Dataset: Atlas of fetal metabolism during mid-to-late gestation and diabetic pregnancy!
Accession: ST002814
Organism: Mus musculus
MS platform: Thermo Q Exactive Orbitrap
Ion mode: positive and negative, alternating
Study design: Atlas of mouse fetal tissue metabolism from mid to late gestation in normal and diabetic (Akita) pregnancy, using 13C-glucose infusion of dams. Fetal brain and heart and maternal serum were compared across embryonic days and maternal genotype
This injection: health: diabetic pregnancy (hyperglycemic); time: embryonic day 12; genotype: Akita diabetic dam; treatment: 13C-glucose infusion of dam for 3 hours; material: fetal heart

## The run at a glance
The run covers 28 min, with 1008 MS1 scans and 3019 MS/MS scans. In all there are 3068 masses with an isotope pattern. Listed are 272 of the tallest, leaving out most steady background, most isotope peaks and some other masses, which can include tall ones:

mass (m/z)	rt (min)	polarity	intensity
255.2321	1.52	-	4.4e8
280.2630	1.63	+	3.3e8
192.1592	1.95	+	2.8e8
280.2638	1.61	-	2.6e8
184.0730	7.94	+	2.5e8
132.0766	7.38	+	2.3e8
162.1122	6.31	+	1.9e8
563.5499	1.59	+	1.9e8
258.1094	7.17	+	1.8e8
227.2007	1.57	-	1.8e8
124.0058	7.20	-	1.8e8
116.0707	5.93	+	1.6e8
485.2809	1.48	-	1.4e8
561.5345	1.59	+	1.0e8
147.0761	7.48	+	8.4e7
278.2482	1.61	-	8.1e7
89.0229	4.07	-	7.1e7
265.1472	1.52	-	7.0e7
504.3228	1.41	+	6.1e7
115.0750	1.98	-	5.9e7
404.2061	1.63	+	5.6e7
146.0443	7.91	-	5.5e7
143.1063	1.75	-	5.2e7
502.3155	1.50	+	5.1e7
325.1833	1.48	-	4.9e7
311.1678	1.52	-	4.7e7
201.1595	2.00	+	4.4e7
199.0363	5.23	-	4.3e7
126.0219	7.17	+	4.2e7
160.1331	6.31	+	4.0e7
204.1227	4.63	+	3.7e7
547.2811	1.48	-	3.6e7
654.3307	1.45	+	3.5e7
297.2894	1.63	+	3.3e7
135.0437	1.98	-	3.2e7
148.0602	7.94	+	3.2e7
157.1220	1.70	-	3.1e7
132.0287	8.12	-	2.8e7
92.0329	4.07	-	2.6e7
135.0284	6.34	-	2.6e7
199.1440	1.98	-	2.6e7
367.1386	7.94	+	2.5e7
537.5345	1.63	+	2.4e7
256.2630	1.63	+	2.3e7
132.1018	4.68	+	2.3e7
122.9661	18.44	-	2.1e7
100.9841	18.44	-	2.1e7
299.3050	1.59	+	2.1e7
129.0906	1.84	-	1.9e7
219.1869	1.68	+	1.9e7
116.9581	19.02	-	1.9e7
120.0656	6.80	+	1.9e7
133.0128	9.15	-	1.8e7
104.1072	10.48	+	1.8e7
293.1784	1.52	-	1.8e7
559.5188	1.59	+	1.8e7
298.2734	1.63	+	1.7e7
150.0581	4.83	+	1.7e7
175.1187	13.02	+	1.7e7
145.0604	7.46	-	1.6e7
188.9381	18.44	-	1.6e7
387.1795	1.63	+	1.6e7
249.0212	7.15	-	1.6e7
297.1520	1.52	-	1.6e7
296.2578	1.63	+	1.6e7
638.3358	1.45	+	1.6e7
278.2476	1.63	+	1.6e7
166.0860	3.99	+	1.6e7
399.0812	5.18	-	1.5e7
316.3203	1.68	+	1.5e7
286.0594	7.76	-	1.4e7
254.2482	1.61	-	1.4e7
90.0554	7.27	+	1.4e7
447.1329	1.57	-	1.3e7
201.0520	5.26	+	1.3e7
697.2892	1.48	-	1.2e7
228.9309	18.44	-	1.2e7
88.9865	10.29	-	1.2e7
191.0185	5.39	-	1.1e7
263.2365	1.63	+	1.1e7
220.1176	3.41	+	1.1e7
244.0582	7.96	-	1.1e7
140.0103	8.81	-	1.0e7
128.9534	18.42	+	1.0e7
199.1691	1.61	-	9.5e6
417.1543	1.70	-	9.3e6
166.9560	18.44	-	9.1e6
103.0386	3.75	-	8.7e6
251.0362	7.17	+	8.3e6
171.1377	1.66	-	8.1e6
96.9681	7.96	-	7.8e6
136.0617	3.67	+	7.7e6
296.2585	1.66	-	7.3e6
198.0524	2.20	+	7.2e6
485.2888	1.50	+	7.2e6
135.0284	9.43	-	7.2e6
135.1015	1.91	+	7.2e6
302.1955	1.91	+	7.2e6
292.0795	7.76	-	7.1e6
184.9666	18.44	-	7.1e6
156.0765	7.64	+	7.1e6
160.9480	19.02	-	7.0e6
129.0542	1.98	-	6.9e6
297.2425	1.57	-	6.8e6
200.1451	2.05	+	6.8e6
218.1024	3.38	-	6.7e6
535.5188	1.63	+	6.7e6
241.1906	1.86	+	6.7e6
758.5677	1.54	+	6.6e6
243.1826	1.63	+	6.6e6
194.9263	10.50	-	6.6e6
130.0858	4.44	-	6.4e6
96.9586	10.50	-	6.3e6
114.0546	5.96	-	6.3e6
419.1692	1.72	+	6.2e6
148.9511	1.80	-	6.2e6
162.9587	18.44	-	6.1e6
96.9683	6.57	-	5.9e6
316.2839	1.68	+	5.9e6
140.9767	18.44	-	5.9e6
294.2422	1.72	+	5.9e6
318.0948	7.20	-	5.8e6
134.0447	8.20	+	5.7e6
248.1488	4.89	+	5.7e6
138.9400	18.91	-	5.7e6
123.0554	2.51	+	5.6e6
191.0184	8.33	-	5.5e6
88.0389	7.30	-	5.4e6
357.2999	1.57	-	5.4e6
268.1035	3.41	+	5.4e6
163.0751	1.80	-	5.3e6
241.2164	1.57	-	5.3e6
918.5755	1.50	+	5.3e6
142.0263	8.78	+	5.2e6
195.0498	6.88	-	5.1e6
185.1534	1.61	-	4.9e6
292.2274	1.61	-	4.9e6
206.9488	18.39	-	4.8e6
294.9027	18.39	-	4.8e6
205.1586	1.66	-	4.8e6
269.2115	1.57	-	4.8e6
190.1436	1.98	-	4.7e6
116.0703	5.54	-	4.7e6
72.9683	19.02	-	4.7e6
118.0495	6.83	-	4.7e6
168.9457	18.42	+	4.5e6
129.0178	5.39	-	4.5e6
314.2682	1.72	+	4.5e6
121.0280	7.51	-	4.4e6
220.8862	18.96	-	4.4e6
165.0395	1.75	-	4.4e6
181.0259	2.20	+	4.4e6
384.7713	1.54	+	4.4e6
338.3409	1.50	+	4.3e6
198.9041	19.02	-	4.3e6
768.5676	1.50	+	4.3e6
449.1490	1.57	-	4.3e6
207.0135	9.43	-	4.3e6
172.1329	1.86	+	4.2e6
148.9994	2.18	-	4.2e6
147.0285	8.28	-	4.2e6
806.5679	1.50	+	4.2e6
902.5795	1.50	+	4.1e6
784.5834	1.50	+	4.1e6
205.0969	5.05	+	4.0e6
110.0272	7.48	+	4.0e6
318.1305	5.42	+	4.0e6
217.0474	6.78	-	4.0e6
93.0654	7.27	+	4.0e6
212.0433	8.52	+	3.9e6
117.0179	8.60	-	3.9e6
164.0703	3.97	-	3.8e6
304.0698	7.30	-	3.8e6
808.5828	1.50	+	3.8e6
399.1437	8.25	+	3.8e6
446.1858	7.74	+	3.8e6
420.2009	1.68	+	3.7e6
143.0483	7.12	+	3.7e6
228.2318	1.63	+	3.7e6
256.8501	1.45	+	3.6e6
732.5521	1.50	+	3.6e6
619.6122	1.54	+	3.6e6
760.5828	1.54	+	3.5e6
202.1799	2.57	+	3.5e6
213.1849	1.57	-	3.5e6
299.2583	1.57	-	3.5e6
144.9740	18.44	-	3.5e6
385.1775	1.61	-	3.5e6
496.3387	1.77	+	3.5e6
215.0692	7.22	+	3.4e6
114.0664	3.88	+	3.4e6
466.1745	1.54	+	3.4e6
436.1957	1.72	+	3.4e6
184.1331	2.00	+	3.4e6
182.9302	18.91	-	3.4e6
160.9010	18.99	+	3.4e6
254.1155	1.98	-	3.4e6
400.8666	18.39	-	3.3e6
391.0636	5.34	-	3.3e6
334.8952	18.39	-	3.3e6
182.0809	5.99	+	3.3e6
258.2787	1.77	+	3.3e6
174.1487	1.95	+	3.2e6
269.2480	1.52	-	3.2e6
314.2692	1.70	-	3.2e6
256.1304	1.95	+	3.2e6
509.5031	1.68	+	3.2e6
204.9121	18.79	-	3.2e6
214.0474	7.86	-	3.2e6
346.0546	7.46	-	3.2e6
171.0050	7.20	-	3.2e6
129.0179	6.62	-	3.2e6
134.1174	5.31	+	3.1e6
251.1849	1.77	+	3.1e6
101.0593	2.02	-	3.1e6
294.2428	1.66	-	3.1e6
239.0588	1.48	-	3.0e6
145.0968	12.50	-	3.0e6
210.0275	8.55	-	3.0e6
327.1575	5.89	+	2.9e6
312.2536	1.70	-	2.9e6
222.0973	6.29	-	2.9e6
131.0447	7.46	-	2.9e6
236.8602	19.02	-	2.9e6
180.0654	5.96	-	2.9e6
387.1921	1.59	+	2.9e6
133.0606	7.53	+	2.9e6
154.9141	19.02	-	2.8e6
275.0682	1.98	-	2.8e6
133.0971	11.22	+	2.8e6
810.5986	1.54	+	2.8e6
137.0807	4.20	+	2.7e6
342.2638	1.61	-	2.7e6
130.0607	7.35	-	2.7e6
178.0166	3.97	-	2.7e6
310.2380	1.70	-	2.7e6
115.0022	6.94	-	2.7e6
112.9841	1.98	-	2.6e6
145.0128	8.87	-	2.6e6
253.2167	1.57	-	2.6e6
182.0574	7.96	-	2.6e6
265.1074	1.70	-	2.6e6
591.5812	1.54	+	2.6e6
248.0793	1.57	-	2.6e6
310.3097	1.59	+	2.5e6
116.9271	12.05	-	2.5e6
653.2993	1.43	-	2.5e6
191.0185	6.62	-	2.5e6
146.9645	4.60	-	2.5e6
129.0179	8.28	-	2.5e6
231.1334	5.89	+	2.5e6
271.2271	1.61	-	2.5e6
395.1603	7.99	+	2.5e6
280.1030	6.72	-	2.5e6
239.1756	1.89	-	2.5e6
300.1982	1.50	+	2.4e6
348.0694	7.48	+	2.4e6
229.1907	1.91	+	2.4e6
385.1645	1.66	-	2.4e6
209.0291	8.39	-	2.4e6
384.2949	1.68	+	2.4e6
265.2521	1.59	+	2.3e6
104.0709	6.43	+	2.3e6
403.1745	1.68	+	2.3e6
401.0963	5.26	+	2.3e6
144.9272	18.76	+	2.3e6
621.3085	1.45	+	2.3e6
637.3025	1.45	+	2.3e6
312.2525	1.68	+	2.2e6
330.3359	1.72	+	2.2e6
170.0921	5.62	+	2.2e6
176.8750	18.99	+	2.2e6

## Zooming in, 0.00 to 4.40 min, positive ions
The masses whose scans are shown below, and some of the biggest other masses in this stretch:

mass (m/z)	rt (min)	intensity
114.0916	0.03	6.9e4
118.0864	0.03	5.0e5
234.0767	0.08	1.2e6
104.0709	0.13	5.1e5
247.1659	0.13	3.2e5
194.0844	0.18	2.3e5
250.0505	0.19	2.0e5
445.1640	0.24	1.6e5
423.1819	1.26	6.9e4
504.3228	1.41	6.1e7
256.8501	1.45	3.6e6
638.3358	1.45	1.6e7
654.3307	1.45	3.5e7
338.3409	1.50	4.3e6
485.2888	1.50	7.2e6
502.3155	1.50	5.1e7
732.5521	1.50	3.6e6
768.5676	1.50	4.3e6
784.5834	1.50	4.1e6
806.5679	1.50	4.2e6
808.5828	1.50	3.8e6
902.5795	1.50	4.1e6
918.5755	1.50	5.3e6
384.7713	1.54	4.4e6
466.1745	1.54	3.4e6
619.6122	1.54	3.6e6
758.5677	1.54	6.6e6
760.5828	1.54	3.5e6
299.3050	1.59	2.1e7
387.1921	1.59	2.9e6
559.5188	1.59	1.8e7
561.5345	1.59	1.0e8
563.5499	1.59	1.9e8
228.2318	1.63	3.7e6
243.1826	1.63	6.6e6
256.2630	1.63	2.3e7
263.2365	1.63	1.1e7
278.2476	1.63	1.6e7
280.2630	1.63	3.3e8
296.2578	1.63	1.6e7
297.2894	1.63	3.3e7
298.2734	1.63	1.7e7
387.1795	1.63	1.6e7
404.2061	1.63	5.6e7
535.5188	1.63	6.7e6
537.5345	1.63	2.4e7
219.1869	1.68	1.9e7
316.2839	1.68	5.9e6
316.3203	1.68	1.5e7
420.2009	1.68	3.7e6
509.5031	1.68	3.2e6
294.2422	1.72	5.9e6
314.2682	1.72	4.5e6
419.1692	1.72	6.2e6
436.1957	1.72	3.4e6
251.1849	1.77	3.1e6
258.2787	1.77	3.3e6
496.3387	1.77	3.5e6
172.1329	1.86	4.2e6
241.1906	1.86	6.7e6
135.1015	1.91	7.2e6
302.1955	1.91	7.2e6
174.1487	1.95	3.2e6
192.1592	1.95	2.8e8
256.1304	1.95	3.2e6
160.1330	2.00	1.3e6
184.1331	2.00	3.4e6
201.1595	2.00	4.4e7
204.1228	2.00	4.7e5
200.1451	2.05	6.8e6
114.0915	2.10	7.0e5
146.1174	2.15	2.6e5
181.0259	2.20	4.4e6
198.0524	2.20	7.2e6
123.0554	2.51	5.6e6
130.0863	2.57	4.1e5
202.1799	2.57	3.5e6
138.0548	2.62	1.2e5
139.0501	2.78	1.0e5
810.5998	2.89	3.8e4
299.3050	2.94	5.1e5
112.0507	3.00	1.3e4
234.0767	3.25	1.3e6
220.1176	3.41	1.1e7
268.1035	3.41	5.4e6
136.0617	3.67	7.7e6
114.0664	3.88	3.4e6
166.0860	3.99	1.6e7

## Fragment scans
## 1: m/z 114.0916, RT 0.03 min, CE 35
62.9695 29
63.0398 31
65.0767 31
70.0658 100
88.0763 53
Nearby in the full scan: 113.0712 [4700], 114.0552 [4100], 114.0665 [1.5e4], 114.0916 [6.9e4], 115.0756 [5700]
Ion C6H12NO+, likely [M+H]+ of C6H11NO; structure open. Estimated probability 0.72.
Ranked candidates for C6H11NO [M+H]+:
- 14% 2,4,5-trimethyl-2,5-dihydro-1,3-oxazole, CC1=NC(C)OC1C
- 86% other
Annotated peaks:
- 70.0658 = C4H8N+
- 88.0763 = C4H10NO+

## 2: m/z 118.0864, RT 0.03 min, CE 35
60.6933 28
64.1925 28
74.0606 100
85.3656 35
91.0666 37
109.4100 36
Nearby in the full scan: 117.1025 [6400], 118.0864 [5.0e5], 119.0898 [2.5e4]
Composition C5H12NO2+; not identified further. Some main peaks are unassigned, so the spectrum may be mixed.

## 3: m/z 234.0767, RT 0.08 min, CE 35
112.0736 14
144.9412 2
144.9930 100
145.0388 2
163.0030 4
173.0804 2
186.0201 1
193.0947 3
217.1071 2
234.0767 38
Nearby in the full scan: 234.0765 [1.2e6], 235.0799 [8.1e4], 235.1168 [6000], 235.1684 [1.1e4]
Ion C7H17NNaO4S+, likely [M+Na]+ of C7H17NO4S; structure open. Estimated probability 0.87. Class: Organic sulfonic acids and derivatives.
Ranked candidates for C7H17NO4S [M+Na]+:
- 32% C[N+](C)(CCO)CCCS(=O)(=O)[O-]
- 68% other
Annotated peaks:
- 112.0736 = C4H11NNaO+
- 144.9930 = C3H6NaO3S+
- 163.0030 = C3H8NaO4S+
- 234.0767 = C7H17NNaO4S+ (precursor)

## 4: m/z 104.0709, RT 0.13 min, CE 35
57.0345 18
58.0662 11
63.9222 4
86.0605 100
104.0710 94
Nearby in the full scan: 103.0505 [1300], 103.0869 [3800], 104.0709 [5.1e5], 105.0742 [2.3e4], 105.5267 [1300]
Tentatively 3-aminoisobutanoic acid, CC(CN)C(=O)O or a related isomer (C4H9NO2, [M+H]+). Estimated probability 0.70.
Ranked candidates for C4H9NO2 [M+H]+:
- 40% 3-aminoisobutanoic acid, CC(CN)C(=O)O
- 60% other
Annotated peaks:
- 57.0345 = C3H5O+
- 58.0662 = C3H8N+
- 86.0605 = C4H8NO+
- 104.0710 = C4H10NO2+ (precursor)

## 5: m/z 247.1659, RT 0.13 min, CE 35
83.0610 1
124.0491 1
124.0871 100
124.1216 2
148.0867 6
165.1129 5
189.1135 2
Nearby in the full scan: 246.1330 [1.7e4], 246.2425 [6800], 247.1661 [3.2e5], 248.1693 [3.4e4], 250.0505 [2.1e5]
Best ion formula, uncertain: C12H19N6+. Estimated probability 0.74.
Annotated peaks:
- 124.0871 = C6H10N3+
- 148.0867 = C8H10N3+
- 165.1129 = C8H13N4+

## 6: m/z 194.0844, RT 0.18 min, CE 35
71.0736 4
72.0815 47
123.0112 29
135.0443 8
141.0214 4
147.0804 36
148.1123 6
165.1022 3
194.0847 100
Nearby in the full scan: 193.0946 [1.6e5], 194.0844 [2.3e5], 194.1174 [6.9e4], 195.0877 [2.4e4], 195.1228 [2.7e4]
Best ion formula, uncertain: C7H16NO3S+. Estimated probability 0.77.
Annotated peaks:
- 72.0815 = C4H10N+
- 123.0112 = C3H7O3S+
- 194.0847 = C7H16NO3S+ (precursor)

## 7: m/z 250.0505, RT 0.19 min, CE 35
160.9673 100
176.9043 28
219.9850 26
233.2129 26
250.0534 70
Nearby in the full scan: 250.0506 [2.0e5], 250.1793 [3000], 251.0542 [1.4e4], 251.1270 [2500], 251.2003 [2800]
Reads as inorganic or metal-containing ion. Estimated probability 0.65.

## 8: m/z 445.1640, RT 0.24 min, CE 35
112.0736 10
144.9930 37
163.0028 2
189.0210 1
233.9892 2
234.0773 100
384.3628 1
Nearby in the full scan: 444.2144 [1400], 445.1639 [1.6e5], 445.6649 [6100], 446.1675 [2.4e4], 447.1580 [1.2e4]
Best ion formula, uncertain: C14H34N2NaO8S2+. Estimated probability 0.69.
Annotated peaks:
- 112.0736 = C4H11NNaO+

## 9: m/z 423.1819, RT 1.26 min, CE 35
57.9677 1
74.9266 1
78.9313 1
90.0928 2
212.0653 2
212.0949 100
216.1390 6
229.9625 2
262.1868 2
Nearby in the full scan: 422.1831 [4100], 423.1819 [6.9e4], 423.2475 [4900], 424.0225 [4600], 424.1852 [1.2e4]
Best ion formula, uncertain: C14H35N2O8S2+.

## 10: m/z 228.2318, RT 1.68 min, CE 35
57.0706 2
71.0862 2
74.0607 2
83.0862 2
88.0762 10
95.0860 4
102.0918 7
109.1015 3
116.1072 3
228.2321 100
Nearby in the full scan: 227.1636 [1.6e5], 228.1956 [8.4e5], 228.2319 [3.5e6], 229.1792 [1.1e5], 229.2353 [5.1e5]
Composition C14H30NO+; not identified further. Estimated probability 1.00. Class: Fatty Acyls.
Annotated peaks:
- 57.0706 = C4H9+
- 71.0862 = C5H11+
- 74.0607 = C3H8NO+
- 83.0862 = C6H11+
- 88.0762 = C4H10NO+
- 95.0860 = C7H11+
- 102.0918 = C5H12NO+
- 109.1015 = C8H13+
- 116.1072 = C6H14NO+
- 228.2321 = C14H30NO+ (precursor)

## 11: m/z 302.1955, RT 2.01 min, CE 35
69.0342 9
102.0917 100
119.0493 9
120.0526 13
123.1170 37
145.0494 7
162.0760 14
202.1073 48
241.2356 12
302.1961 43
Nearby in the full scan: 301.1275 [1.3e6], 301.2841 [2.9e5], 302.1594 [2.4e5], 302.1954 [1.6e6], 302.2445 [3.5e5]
Ion C15H28NO5+, likely [M+H]+ of C15H27NO5; structure open. Estimated probability 0.96.
Annotated peaks:
- 69.0342 = C4H5O+
- 102.0917 = C5H12NO+
- 119.0493 = C8H7O+
- 123.1170 = C9H15+
- 145.0494 = C6H9O4+
- 162.0760 = C6H12NO4+
- 202.1073 = C9H16NO4+
- 302.1961 = C15H28NO5+ (precursor)

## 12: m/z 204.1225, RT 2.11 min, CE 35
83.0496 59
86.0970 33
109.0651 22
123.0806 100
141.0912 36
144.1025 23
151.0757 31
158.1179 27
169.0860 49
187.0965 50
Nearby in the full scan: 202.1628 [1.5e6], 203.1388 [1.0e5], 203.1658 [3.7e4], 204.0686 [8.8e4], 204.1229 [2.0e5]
Composition C9H18NO4+; not identified further. Estimated probability 0.99.
Annotated peaks:
- 83.0496 = C5H7O+
- 109.0651 = C7H9O+
- 123.0806 = C8H11O+
- 141.0912 = C8H13O2+
- 151.0757 = C9H11O2+
- 158.1179 = C8H16NO2+
- 169.0860 = C9H13O3+
- 187.0965 = C9H15O4+

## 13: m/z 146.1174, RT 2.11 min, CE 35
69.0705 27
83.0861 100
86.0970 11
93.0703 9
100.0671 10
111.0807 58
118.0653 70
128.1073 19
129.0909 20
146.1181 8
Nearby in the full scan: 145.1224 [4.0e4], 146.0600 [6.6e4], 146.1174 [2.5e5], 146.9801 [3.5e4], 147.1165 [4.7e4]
Composition C7H16NO2+; not identified further. Estimated probability 1.00.
Annotated peaks:
- 69.0705 = C5H9+
- 83.0861 = C6H11+
- 86.0970 = C5H12N+
- 93.0703 = C7H9+
- 111.0807 = C7H11O+
- 128.1073 = C7H14NO+
- 129.0909 = C7H13O2+
- 146.1181 = C7H16NO2+ (precursor)

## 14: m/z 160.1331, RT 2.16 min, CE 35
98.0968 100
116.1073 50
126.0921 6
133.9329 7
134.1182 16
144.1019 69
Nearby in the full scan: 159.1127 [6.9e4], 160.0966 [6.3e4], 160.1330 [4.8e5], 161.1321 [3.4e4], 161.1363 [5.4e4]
Composition C8H18NO2+; not identified further. Estimated probability 1.00.
Annotated peaks:
- 98.0968 = C6H12N+
- 116.1073 = C6H14NO+
- 126.0921 = C7H12NO+
- 134.1182 = C6H16NO2+
- 144.1019 = C7H14NO2+

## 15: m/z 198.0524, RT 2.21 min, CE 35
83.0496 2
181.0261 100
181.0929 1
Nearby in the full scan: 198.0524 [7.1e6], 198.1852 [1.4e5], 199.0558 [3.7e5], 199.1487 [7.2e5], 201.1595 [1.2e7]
Composition C5H13NO5P+; not identified further. Estimated probability 0.98. Class: Organic phosphoric acids and derivatives.
Ranked candidates for C5H9O5P [M+NH4]+:
- 27% O=P12OCC(CO)(CO1)CO2
- 73% other
Annotated peaks:
- 181.0261 = C5H10O5P+

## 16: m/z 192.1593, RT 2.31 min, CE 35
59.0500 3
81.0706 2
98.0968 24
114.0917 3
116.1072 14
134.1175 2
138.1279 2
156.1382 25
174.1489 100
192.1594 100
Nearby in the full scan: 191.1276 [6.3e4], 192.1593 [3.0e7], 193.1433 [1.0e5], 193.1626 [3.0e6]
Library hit: Triisopropanolamine; C9H21NO3; [M+H]+; N(CC(C)O)(CC(C)O)CC(C)O.
Annotated peaks:
- 59.0500 = C3H7O+
- 81.0706 = C6H9+
- 98.0968 = C6H12N+
- 114.0917 = C6H12NO+
- 116.1072 = C6H14NO+
- 138.1279 = C9H16N+
- 156.1382 = C9H18NO+
- 174.1489 = C9H20NO2+
- 192.1594 = C9H22NO3+ (precursor)

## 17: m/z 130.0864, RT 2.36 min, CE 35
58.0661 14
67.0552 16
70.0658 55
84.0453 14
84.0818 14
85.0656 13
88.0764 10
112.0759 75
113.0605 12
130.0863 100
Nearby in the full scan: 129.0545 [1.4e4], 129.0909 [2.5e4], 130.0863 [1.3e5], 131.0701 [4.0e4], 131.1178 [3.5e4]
Ion C6H12NO2+, likely [M+H]+ of C6H11NO2; structure open. Estimated probability 0.82.
Ranked candidates for C6H11NO2 [M+H]+:
- 6% 3-iminohexanoic acid, CCCC(=N)CC(=O)O
- 4% 5-iminohexanoic acid, CC(=N)CCCC(=O)O
- 4% O=C(O)CC1CCCN1
- 86% other
Annotated peaks:
- 58.0661 = C3H8N+
- 67.0552 = C5H7+
- 70.0658 = C4H8N+
- 84.0453 = C4H6NO+
- 84.0818 = C5H10N+
- 85.0656 = C5H9O+
- 88.0764 = C4H10NO+
- 112.0759 = C6H10NO+
- 113.0605 = C6H9O2+
- 130.0863 = C6H12NO2+ (precursor)

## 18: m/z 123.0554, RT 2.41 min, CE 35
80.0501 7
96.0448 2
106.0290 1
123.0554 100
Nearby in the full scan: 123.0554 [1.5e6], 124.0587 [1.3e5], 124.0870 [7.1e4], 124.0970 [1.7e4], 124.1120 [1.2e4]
C6H6N2O, seen as [M+H]+; assigned to Nicotinamide, NC(=O)c1cccnc1. Estimated probability 0.91. Class: Pyridines and derivatives.
Ranked candidates for C6H6N2O [M+H]+:
- 91% Nicotinamide, NC(=O)c1cccnc1
- 9% other
Annotated peaks:
- 80.0501 = C5H6N+
- 96.0448 = C5H6NO+
- 106.0290 = C6H4NO+
- 123.0554 = C6H7N2O+ (precursor)

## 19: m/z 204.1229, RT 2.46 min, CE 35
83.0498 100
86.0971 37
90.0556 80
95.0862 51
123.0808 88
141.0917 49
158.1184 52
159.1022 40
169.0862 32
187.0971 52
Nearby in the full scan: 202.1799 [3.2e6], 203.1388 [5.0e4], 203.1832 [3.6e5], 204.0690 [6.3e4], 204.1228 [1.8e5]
Composition C9H18NO4+; not identified further. Estimated probability 0.99.
Annotated peaks:
- 83.0498 = C5H7O+
- 86.0971 = C5H12N+
- 90.0556 = C3H8NO2+
- 95.0862 = C7H11+
- 123.0808 = C8H11O+
- 141.0917 = C8H13O2+
- 158.1184 = C8H16NO2+
- 159.1022 = C8H15O3+
- 169.0862 = C9H13O3+
- 187.0971 = C9H15O4+

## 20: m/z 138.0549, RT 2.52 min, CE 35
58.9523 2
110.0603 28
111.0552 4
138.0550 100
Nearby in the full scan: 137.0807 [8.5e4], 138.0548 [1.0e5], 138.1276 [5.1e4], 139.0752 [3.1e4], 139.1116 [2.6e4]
Composition C7H8NO2+; not identified further. Estimated probability 0.96.
Annotated peaks:
- 110.0603 = C6H8NO+
- 138.0550 = C7H8NO2+ (precursor)

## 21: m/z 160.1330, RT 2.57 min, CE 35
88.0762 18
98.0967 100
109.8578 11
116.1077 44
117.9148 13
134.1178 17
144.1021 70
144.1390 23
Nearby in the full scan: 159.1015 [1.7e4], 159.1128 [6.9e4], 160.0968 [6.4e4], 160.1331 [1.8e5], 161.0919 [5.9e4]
Composition C8H18NO2+; not identified further. Estimated probability 1.00.
Annotated peaks:
- 88.0762 = C4H10NO+
- 98.0967 = C6H12N+
- 116.1077 = C6H14NO+
- 134.1178 = C6H16NO2+
- 144.1021 = C7H14NO2+

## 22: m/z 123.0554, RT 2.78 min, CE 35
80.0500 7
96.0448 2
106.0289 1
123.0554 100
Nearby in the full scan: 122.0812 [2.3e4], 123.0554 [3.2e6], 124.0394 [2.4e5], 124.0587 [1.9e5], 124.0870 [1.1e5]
C6H6N2O, seen as [M+H]+; assigned to Nicotinamide, NC(=O)c1cccnc1. Estimated probability 0.91. Class: Pyridines and derivatives.
Ranked candidates for C6H6N2O [M+H]+:
- 91% Nicotinamide, NC(=O)c1cccnc1
- 9% other
Annotated peaks:
- 80.0500 = C5H6N+
- 96.0448 = C5H6NO+
- 106.0289 = C6H4NO+
- 123.0554 = C6H7N2O+ (precursor)

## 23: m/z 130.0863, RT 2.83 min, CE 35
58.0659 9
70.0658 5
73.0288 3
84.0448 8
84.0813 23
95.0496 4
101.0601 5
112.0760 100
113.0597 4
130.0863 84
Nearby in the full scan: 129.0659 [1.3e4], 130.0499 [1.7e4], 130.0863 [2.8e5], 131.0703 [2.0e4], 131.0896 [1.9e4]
Composition C6H12NO2+; not identified further. Estimated probability 1.00.
Annotated peaks:
- 58.0659 = C3H8N+
- 70.0658 = C4H8N+
- 84.0448 = C4H6NO+
- 84.0813 = C5H10N+
- 101.0601 = C5H9O2+
- 112.0760 = C6H10NO+
- 130.0863 = C6H12NO2+ (precursor)

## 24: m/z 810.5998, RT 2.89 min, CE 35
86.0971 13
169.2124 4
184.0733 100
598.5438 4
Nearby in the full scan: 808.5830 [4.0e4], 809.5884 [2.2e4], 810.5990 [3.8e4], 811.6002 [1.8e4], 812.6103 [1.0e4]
Lipid PC 38:4 (C46H84NO8P, [M+H]+); chains and positions are not fixed. Estimated probability 0.94.
Annotated peaks:
- 86.0971 = C5H12N+
- 184.0733 = C5H15NO4P+
- 598.5438 = C36H72NO5+

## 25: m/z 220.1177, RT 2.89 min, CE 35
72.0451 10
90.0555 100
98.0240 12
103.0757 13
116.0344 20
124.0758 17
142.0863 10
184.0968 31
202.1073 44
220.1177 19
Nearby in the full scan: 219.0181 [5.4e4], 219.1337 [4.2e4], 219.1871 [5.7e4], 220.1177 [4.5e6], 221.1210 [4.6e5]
pantothenic acid, C9H17NO5, [M+H]+, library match (level 2). SMILES CC(C)(CO)C(O)C(=O)NCCC(=O)O. Compound class: Organic oxygen compounds > Organooxygen compounds.
Annotated peaks:
- 72.0451 = C3H6NO+
- 90.0555 = C3H8NO2+
- 98.0240 = C4H4NO2+
- 103.0757 = C5H11O2+
- 116.0344 = C4H6NO3+
- 124.0758 = C7H10NO+
- 142.0863 = C7H12NO2+
- 184.0968 = C9H14NO3+
- 202.1073 = C9H16NO4+
- 220.1177 = C9H18NO5+ (precursor)

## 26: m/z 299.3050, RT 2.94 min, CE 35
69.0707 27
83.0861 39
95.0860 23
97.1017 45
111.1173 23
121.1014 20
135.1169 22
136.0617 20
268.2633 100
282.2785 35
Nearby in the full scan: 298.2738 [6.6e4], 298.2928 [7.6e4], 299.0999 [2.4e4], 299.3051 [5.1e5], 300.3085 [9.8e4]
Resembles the [M+H]+ spectrum of FA 18:1 amide (m/z 282.2791); the precursor differs by +H3N. That gives C18H39N2O+. Suggests ammonia added, most simply the ammonium adduct of the same compound. Treat the relationship as a lead only.
Annotated peaks:
- 69.0707 = C5H9+
- 83.0861 = C6H11+
- 95.0860 = C7H11+
- 97.1017 = C7H13+
- 111.1173 = C8H15+
- 121.1014 = C9H13+
- 135.1169 = C10H15+
- 282.2785 = C18H36NO+

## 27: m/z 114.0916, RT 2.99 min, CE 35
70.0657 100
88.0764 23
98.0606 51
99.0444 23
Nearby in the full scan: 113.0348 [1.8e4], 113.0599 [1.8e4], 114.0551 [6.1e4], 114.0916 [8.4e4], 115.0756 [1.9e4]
Composition C6H12NO+; not identified further. Estimated probability 0.97.
Ranked candidates for C6H11NO [M+H]+:
- 26% 2,4,5-trimethyl-2,5-dihydro-1,3-oxazole, CC1=NC(C)OC1C
- 74% other
Annotated peaks:
- 70.0657 = C4H8N+
- 88.0764 = C4H10NO+
- 98.0606 = C5H8NO+

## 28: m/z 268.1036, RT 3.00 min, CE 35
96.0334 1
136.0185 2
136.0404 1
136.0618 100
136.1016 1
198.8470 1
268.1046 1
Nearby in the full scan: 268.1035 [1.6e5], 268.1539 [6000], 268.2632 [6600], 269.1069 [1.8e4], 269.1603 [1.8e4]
Composition C10H14N5O4+; not identified further. Estimated probability 0.98.
Ranked candidates for C10H13N5O4 [M+H]+:
- 18% Adenosine, Nc1ncnc2c1ncn2C1OC(CO)C(O)C1O
- 5% 2-(hydroxymethyl)-5-(2-imino-1H-purin-9-yl)oxolane-3,4-diol, N=c1nc2c(c[nH]1)ncn2C1OC(CO)C(O)C1O
- 3% 2-(6-aminopurin-9-yl)oxane-3,4,5-triol, Nc1ncnc2c1ncn2C1OCC(O)C(O)C1O
- 74% other
Annotated peaks:
- 136.0618 = C5H6N5+
- 268.1046 = C10H14N5O4+ (precursor)

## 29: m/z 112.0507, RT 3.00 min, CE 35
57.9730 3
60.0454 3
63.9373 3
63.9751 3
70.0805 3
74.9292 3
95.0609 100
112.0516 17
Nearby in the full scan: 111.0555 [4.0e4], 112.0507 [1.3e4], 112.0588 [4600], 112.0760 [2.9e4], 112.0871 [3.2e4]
Composition C4H6N3O+; not identified further. This scan alone may not settle the call. Some main peaks are unassigned, so the spectrum may be mixed. The spectrum may be mixed.

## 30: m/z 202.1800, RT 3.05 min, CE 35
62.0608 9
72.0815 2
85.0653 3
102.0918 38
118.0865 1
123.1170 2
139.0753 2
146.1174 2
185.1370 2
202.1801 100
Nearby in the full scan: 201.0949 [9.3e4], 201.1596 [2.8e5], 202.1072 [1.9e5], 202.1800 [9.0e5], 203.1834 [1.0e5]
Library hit: 4-Hydroxy-1-(2-hydroxyethyl)-2,2,6,6-tetramethylpiperidine; C11H23NO2; [M+H]+; CC1(C)CC(O)CC(C)(C)N1CCO. A positional isomer or stereoisomer could give the same spectrum.
Annotated peaks:
- 62.0608 = C2H8NO+
- 85.0653 = C5H9O+
- 102.0918 = C5H12NO+
- 123.1170 = C9H15+
- 146.1174 = C7H16NO2+
- 202.1801 = C11H24NO2+ (precursor)

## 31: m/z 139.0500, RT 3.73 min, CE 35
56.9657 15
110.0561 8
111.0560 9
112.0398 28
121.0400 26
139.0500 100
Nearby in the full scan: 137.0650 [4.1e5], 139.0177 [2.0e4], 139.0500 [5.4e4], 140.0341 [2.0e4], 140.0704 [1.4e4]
Ion C6H7N2O2+, likely [M+H]+ of C6H6N2O2; structure open. Estimated probability 0.84.
Ranked candidates for C6H6N2O2 [M+H]+:
- 25% 2-aminonicotinic acid, Nc1ncccc1C(=O)O
- 5% 5H-1,3-diazepine-6-carboxylic acid, O=C(O)C1=CN=CN=CC1
- 70% other
Annotated peaks:
- 111.0560 = C5H7N2O+
- 112.0398 = C5H6NO2+
- 121.0400 = C6H5N2O+
- 139.0500 = C6H7N2O2+ (precursor)

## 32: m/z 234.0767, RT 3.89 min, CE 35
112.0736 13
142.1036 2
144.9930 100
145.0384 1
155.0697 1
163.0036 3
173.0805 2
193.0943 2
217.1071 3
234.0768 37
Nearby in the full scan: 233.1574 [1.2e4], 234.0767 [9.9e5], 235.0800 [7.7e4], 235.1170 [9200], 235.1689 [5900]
Ion C7H17NNaO4S+, likely [M+Na]+ of C7H17NO4S; structure open. Estimated probability 0.87. Class: Organic sulfonic acids and derivatives.
Ranked candidates for C7H17NO4S [M+Na]+:
- 32% C[N+](C)(CCO)CCCS(=O)(=O)[O-]
- 68% other
Annotated peaks:
- 112.0736 = C4H11NNaO+
- 144.9930 = C3H6NaO3S+
- 234.0768 = C7H17NNaO4S+ (precursor)

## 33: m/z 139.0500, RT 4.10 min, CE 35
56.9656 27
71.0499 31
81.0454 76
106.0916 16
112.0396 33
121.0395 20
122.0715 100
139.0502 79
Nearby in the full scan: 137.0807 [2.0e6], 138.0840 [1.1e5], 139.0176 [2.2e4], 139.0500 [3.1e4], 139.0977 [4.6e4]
Best ion formula, uncertain: C6H7N2O2+. Estimated probability 0.85. The spectrum may be mixed.
Ranked candidates for C6H6N2O2 [M+H]+:
- 8% Nicoxamat, O=C(NO)c1cccnc1
- 5% 2-(hydroxymethyl)pyrimidine-4-carbaldehyde, O=Cc1ccnc(CO)n1
- 3% O=C(CO)c1cnccn1 (in silico)
- 84% other
Annotated peaks:
- 71.0499 = C4H7O+
- 81.0454 = C4H5N2+
- 112.0396 = C5H6NO2+
- 121.0395 = C6H5N2O+
- 139.0502 = C6H7N2O2+ (precursor)

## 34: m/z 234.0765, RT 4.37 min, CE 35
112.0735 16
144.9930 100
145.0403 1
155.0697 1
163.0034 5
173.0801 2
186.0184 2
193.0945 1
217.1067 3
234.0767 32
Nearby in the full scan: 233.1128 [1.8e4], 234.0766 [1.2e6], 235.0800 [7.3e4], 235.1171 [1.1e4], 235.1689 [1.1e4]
Ion C7H17NNaO4S+, likely [M+Na]+ of C7H17NO4S; structure open. Estimated probability 0.88. Class: Organic sulfonic acids and derivatives.
Ranked candidates for C7H17NO4S [M+Na]+:
- 33% C[N+](C)(CCO)CCCS(=O)(=O)[O-]
- 67% other
Annotated peaks:
- 112.0735 = C4H11NNaO+
- 144.9930 = C3H6NaO3S+
- 163.0034 = C3H8NaO4S+
- 234.0767 = C7H17NNaO4S+ (precursor)

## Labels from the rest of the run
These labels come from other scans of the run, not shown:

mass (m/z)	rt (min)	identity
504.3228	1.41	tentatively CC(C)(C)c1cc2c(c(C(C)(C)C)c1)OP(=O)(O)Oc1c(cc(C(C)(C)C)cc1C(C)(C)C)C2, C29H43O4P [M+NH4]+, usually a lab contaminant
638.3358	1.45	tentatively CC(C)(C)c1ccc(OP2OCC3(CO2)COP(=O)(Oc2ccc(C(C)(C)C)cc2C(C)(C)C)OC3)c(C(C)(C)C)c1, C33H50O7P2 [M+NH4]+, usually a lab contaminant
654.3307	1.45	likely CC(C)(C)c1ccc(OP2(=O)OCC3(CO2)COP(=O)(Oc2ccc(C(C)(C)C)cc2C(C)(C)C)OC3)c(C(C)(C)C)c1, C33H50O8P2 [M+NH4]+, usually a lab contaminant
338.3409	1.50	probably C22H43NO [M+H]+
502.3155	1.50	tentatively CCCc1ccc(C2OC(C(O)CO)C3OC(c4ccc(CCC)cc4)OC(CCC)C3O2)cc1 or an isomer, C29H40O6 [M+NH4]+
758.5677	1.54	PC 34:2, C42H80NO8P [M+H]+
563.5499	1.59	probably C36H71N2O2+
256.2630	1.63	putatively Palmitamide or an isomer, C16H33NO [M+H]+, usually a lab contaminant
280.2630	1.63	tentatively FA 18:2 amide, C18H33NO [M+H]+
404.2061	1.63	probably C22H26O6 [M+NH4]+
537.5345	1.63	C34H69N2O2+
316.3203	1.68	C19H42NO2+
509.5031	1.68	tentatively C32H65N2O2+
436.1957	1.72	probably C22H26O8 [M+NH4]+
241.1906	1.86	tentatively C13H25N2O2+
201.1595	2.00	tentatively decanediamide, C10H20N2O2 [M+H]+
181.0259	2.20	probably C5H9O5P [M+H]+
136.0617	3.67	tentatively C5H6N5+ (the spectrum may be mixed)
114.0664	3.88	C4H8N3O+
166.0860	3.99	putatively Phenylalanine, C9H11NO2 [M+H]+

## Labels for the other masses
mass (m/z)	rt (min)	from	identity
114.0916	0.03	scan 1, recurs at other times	probably C6H11NO [M+H]+ (perhaps background, or a peak's tail)
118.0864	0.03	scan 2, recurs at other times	probably C5H12NO2+ (the spectrum may be mixed) (perhaps background, or a peak's tail)
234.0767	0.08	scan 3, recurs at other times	probably C7H17NO4S [M+Na]+ (perhaps background, or a peak's tail)
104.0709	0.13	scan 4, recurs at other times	tentatively 3-aminoisobutanoic acid or an isomer, C4H9NO2 [M+H]+ (perhaps background, or a peak's tail)
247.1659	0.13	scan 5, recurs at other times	tentatively C12H19N6+ (perhaps background, or a peak's tail)
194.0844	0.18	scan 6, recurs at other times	tentatively C7H16NO3S+ (perhaps background, or a peak's tail)
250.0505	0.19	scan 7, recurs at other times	probably an inorganic or metal-containing ion (perhaps background, or a peak's tail)
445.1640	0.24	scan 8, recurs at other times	tentatively C14H34N2NaO8S2+ (perhaps background, or a peak's tail)
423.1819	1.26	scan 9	tentatively C14H35N2O8S2+
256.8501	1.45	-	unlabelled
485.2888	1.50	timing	probably [M+H]+ of the molecule that gives 502.3155 (C29H40O6)
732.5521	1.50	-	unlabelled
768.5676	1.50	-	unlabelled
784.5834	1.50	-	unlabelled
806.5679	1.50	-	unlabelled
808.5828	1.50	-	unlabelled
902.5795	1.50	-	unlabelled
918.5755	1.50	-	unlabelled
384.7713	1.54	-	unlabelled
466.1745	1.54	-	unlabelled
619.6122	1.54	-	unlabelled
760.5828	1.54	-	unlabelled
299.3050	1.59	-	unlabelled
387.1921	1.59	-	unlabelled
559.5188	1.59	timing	probably [2M+H]+ of the molecule that gives 280.2630 (tentatively FA 18:2 amide)
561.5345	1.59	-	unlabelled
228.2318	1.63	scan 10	C14H30NO+
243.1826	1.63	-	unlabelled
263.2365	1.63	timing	probably [M+H-NH3]+ of the molecule that gives 280.2630 (tentatively FA 18:2 amide)
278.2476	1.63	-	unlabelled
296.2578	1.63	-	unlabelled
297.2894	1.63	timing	probably [M+NH4]+ of the molecule that gives 280.2630 (tentatively FA 18:2 amide)
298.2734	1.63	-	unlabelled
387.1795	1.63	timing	probably [M+H]+ of the molecule that gives 404.2061 (C22H26O6)
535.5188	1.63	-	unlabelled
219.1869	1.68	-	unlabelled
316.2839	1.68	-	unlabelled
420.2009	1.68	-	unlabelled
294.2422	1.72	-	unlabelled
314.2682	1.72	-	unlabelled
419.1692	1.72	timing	probably [M+H]+ of the molecule that gives 436.1957 (C22H26O8)
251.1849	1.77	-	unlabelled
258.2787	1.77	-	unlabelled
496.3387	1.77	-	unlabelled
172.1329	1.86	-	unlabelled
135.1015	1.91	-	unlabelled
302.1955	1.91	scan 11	probably C15H27NO5 [M+H]+
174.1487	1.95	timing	probably [M+H-H2O]+ of the molecule that gives 192.1592 (putatively Triisopropanolamine), usually a lab contaminant
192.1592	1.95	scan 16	putatively Triisopropanolamine, C9H21NO3 [M+H]+, usually a lab contaminant
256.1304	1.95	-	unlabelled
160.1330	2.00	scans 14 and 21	C8H18NO2+
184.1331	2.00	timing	probably [M+H-NH3]+ of the molecule that gives 201.1595 (tentatively decanediamide)
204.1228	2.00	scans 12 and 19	C9H18NO4+
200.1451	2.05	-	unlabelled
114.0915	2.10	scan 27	C6H12NO+
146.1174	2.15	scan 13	C7H16NO2+
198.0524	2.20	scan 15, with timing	probably [M+NH4]+ of the molecule that gives 181.0259 (C5H9O5P)
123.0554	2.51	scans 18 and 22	Nicotinamide, C6H6N2O [M+H]+
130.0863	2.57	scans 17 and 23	probably C6H11NO2 [M+H]+
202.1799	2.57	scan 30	putatively 4-Hydroxy-1-(2-hydroxyethyl)-2,2,6,6-tetramethylpiperidine, C11H23NO2 [M+H]+, usually a lab contaminant
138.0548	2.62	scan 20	C7H8NO2+
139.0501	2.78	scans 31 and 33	probably C6H6N2O2 [M+H]+
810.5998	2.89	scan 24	PC 38:4, C46H84NO8P [M+H]+
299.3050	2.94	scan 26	C18H39N2O+
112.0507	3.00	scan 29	probably C4H6N3O+ (the spectrum may be mixed)
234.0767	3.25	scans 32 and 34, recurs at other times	probably C7H17NO4S [M+Na]+ (perhaps background, or a peak's tail)
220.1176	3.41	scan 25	putatively pantothenic acid, C9H17NO5 [M+H]+
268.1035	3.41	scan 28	C10H14N5O4+

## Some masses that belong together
- At 1.50 min, 2 masses probably come from one molecule, tentatively CCCc1ccc(C2OC(C(O)CO)C3OC(c4ccc(CCC)cc4)OC(CCC)C3O2)cc1 or an isomer (C29H40O6): 502.3155 [M+NH4]+ and 485.2888 [M+H]+.
- At 1.63 min, 4 masses probably come from one molecule, tentatively FA 18:2 amide (C18H33NO): 280.2630 [M+H]+, 297.2894 [M+NH4]+, 559.5188 [2M+H]+ and 263.2365 [M+H-NH3]+.
- At 1.63 min, 2 masses probably come from one molecule, C22H26O6: 404.2061 [M+NH4]+ and 387.1795 [M+H]+.
- At 1.72 min, 2 masses probably come from one molecule, C22H26O8: 436.1957 [M+NH4]+ and 419.1692 [M+H]+.
- At 1.95 min, 2 masses probably come from one molecule, putatively Triisopropanolamine (C9H21NO3), usually a lab contaminant: 192.1592 [M+H]+ and 174.1487 [M+H-H2O]+.
- At 2.00 min, 2 masses probably come from one molecule, tentatively decanediamide (C10H20N2O2): 201.1595 [M+H]+ and 184.1331 [M+H-NH3]+.
- At 2.20 min, 2 masses probably come from one molecule, C5H9O5P: 181.0259 [M+H]+ and 198.0524 [M+NH4]+.